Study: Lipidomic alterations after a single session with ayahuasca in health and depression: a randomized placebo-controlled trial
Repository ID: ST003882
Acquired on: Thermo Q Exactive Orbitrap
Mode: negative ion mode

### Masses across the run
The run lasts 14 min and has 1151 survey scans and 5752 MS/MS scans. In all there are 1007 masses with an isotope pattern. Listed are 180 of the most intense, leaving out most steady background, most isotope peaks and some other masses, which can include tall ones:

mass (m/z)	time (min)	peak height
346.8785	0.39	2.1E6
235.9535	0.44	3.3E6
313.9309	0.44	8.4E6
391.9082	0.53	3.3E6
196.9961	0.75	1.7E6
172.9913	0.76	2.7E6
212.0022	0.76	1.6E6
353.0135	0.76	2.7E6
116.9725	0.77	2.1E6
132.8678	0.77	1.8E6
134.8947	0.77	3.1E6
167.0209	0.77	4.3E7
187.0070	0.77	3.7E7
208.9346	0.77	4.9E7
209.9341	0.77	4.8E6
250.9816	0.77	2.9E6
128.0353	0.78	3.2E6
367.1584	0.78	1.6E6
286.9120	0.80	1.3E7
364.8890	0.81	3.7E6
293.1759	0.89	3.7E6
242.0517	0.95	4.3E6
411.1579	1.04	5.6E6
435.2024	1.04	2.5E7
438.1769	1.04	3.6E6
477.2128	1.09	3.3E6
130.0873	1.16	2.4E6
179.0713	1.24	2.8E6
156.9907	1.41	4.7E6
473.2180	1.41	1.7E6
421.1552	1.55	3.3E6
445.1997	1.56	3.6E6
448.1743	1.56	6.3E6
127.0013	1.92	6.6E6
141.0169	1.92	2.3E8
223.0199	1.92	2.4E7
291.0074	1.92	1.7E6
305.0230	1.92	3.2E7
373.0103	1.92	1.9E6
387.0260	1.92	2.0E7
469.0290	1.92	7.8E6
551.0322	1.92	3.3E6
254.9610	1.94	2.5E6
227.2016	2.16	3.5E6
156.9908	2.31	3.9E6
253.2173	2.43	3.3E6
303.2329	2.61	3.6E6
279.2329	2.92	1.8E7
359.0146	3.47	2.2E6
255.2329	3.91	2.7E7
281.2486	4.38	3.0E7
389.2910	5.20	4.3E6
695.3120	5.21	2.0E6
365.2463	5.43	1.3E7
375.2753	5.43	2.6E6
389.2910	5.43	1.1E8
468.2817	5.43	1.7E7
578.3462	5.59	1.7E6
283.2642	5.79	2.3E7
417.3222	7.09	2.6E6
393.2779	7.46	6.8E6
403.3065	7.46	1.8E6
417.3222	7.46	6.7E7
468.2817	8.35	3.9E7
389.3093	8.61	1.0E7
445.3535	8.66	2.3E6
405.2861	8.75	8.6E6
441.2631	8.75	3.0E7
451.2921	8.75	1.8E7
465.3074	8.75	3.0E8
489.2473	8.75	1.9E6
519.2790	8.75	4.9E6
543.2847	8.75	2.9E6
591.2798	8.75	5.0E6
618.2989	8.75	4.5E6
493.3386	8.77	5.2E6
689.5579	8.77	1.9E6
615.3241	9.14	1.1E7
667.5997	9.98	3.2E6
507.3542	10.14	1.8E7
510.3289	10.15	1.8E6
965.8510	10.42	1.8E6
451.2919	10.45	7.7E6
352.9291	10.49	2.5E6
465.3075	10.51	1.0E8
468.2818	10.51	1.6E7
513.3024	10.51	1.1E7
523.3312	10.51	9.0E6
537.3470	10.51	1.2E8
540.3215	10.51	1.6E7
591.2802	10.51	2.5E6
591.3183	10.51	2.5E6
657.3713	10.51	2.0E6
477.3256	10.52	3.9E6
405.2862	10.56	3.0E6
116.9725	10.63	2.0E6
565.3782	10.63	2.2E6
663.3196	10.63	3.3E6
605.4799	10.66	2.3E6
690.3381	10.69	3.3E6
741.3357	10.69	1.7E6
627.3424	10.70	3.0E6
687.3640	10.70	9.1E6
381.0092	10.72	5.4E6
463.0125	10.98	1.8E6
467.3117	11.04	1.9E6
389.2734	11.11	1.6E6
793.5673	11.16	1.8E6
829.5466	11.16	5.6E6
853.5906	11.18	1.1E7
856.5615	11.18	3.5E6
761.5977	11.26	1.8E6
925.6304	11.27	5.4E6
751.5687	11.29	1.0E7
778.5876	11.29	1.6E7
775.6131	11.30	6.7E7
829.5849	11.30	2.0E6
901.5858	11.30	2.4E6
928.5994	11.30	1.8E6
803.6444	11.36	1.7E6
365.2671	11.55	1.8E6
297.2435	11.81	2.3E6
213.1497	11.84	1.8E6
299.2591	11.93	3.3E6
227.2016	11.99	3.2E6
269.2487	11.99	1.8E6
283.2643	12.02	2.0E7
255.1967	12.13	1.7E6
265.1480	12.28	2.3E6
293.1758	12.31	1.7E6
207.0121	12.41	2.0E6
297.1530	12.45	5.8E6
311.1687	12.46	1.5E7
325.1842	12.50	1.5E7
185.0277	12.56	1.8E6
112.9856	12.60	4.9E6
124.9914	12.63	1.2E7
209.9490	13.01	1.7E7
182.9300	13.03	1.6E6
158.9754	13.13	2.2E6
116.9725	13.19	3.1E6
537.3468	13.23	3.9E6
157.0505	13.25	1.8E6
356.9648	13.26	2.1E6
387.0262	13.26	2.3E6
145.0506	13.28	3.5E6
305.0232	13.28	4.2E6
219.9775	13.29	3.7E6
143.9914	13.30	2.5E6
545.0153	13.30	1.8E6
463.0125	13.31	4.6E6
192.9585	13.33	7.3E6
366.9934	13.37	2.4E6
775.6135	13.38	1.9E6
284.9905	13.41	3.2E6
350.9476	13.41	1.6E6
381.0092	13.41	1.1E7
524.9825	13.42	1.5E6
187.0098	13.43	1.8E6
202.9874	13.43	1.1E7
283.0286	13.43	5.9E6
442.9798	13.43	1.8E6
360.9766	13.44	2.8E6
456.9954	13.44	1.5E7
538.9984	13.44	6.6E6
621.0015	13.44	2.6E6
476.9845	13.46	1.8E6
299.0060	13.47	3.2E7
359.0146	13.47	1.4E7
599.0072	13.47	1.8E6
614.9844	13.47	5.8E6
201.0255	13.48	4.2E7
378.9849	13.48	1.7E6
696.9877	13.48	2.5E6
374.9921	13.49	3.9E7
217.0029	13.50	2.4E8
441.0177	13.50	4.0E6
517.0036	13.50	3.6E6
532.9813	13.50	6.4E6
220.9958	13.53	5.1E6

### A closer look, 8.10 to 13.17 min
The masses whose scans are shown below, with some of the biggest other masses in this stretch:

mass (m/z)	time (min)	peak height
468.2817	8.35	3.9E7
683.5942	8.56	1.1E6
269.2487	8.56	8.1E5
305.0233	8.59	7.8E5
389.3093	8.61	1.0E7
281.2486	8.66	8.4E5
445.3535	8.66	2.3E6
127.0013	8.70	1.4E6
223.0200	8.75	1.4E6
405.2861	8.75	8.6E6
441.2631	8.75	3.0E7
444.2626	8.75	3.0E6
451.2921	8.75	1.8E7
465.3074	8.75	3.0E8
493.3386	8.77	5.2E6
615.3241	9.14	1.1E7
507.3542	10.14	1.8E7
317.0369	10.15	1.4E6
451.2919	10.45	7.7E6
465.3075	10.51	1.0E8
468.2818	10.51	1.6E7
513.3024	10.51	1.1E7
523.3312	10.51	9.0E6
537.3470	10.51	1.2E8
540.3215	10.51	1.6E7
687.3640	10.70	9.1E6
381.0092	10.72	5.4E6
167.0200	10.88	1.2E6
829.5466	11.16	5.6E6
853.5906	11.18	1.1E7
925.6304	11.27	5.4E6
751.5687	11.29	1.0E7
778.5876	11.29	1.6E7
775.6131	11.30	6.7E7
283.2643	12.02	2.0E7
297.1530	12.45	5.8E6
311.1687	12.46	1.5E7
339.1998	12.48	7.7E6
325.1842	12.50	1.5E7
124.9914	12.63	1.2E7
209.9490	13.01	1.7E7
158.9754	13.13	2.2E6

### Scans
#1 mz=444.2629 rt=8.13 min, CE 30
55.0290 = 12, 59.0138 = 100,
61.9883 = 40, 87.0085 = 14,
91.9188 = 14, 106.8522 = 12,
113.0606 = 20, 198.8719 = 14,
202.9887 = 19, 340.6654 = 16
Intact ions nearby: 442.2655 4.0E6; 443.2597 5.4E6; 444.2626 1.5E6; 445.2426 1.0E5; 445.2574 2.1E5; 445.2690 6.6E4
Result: Low-mass fragments fit 113.0606 C6H9O2-, 87.0085 C3H3O3-, 59.0138 C2H3O2-. No formula scored well. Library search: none.

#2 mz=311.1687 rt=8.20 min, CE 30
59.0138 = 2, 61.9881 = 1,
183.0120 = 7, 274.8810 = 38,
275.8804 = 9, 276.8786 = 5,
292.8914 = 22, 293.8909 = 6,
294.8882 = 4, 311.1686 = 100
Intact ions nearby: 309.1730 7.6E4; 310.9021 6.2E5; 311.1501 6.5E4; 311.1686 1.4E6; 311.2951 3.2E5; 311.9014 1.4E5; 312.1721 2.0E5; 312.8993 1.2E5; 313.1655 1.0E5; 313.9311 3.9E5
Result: Likely formula C17H28O3S ([M-H]-, ion C17H27O3S-).

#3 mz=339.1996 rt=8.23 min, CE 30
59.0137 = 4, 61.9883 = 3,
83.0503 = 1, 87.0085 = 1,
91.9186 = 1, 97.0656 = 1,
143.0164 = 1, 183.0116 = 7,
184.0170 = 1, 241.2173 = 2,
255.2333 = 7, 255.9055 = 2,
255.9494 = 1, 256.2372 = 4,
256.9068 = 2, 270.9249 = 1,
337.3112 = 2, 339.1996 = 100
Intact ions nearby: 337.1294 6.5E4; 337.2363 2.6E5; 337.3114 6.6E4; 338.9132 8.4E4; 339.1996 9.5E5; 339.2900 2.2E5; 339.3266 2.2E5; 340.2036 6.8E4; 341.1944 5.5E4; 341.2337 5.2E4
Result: Ion formula probably C19H31O3S-.

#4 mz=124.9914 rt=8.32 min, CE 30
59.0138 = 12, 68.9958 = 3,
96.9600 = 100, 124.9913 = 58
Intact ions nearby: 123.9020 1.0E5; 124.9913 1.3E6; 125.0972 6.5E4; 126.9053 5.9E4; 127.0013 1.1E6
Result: [M-H]- of C2H6O4S, probably Ethyl sulfate, CCOS(=O)(=O)O. (p = 0.88).
Annotated peaks: 124.9913: C2H5O4S- precursor | 96.9600: HO4S- hydrogen sulfate | 59.0138: C2H3O2- (loss of H2O2S)
Structure candidates for C2H6O4S [M-H]-, most likely first: 0.88 Ethyl sulfate, CCOS(=O)(=O)O | 0.12 not listed

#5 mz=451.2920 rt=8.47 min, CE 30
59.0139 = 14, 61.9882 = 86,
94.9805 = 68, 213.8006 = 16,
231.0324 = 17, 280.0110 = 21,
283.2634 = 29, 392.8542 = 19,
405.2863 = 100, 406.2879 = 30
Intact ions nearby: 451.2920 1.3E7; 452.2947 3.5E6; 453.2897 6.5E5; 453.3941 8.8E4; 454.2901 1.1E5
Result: Losses from the precursor: CH2O2 to 405.2863. Low-mass fragments fit 59.0139 C2H3O2-. No formula scored well. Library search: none.

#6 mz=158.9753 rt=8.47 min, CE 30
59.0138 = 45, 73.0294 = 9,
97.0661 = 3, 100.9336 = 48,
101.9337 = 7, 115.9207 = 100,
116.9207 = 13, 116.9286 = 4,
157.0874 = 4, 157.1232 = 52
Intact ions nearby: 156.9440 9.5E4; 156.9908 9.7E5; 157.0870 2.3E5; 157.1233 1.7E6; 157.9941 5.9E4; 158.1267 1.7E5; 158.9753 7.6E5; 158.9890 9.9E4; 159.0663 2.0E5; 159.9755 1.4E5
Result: Reads as inorganic or metal-containing ion. (p = 0.80)

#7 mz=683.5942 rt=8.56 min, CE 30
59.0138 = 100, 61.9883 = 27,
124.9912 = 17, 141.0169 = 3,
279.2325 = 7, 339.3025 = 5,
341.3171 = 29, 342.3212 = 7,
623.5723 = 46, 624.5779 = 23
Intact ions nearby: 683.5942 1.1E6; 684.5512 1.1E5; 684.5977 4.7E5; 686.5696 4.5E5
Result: Losses from the precursor: C2H4O2 to 623.5723. Tentative formulas, best first: C40H79N2O6- 0.80. Under C40H79N2O6-: peaks explained: 623.5723 C38H75N2O4-, 341.3171 C20H41N2O2-, 339.3025 C20H39N2O2-, 279.2325 C18H31O2-, 59.0138 C2H3O2-. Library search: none.

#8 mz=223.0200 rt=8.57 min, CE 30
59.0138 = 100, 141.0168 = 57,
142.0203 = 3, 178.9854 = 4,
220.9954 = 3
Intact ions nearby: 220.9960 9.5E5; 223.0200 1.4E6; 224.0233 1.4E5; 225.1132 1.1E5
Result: Likely salt cluster ion: C6H9O6Na2-. (p = 0.97)

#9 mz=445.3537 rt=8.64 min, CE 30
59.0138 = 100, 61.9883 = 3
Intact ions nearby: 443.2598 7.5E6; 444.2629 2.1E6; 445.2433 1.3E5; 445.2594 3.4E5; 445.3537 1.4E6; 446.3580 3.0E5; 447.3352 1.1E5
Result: Low-mass fragments fit 59.0138 C2H3O2-. Tentative formulas, best first: C25H49O6- 0.86. The first would be C25H50O6 as [M-H]-. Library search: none.

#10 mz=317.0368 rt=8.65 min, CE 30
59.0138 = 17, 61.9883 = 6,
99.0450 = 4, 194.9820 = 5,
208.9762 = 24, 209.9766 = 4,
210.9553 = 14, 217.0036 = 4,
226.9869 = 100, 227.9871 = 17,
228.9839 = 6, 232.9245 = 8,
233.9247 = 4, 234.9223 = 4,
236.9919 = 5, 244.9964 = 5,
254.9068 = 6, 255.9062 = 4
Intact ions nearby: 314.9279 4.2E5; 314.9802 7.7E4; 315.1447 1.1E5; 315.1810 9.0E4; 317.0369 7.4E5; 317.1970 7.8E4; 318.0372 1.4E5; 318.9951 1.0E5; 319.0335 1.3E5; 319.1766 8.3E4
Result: Reads as inorganic or metal-containing ion. (p = 0.80)

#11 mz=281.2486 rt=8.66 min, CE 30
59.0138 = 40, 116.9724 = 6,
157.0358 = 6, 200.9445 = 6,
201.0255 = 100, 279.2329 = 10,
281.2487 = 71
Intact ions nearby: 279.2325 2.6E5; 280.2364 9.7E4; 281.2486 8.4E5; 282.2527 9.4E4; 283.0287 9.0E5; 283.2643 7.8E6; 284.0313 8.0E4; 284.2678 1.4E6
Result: Likely formula C18H34O2 ([M-H]-, ion C18H33O2-).

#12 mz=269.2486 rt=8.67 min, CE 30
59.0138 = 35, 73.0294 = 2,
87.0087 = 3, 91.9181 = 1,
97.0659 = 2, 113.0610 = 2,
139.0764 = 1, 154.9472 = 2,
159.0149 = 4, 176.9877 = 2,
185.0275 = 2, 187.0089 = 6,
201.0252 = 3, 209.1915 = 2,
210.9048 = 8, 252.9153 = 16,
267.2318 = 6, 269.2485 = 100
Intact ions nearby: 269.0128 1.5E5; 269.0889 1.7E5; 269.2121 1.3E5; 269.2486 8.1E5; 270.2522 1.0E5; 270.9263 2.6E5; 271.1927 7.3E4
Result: Likely formula C17H34O2 ([M-H]-, ion C17H33O2-).

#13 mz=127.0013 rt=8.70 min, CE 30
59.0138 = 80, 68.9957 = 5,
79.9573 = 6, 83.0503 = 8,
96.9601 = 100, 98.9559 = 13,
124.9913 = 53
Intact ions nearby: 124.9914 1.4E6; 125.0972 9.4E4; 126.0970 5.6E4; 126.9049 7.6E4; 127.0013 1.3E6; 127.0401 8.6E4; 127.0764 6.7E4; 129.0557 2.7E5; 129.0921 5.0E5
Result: Low-mass fragments fit 59.0138 C2H3O2-. No formula scored well. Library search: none.

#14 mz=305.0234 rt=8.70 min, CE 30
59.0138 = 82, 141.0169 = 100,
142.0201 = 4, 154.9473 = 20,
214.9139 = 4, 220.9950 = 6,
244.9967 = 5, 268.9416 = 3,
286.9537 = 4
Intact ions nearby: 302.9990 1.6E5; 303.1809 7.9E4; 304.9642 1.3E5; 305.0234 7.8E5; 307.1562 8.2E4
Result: Likely salt cluster ion: C8H12O8Na3-. (p = 0.97)

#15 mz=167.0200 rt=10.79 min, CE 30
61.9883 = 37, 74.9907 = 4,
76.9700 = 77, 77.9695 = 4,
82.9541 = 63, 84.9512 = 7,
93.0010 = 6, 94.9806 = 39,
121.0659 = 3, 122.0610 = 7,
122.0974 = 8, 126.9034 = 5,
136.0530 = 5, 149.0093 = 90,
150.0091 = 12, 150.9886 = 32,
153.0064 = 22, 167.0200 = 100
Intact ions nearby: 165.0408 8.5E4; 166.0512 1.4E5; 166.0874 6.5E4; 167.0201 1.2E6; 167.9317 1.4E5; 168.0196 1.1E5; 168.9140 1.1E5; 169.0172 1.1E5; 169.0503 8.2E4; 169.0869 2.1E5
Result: Likely magnesium adduct ion: MgC3H10NO3Cl-. This scan alone may not settle the call. (p = 0.71)

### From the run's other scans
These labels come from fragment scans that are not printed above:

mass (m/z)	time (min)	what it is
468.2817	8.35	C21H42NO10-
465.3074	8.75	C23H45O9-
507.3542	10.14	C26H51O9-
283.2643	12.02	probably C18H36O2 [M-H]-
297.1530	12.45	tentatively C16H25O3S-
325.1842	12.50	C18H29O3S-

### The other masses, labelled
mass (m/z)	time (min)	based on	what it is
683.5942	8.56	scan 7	unknown
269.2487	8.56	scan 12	probably C17H34O2 [M-H]-
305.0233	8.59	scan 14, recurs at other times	probably a salt cluster ion (perhaps background, or a peak's tail)
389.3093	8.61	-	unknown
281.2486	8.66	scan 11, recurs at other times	probably C18H34O2 [M-H]- (perhaps background, or a peak's tail)
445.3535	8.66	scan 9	unknown
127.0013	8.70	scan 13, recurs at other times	unknown (perhaps background, or a peak's tail)
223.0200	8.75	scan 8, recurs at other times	probably a salt cluster ion (perhaps background, or a peak's tail)
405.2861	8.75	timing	probably [M-H]- of the molecule that gives 465.3074 (C21H42O7)
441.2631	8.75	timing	probably [M+Cl]- of the molecule that gives 465.3074 (C21H42O7)
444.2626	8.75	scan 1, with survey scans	probably an isotope peak of 441.2631
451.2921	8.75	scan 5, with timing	probably [M+HCOO]- of the molecule that gives 465.3074 (C21H42O7)
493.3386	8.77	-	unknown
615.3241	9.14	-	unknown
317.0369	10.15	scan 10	probably an inorganic or metal-containing ion
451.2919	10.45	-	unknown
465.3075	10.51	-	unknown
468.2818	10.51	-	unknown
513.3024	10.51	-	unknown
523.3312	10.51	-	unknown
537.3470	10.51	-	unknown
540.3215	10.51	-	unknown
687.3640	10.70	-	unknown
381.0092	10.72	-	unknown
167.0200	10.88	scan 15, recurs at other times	probably a magnesium adduct ion (perhaps background, or a peak's tail)
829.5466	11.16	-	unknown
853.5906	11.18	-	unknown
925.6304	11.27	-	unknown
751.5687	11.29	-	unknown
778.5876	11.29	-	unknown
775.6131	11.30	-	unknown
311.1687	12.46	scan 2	probably C17H28O3S [M-H]-
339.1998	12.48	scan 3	tentatively C19H31O3S-
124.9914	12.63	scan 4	likely Ethyl sulfate, C2H6O4S [M-H]-
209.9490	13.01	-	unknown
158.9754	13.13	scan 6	probably an inorganic or metal-containing ion

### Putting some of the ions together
- At 8.75 min, 4 masses probably come from one molecule, C21H42O7: 465.3074 [M+CH3COO]-, 405.2861 [M-H]-, 451.2921 [M+HCOO]- and 441.2631 [M+Cl]-.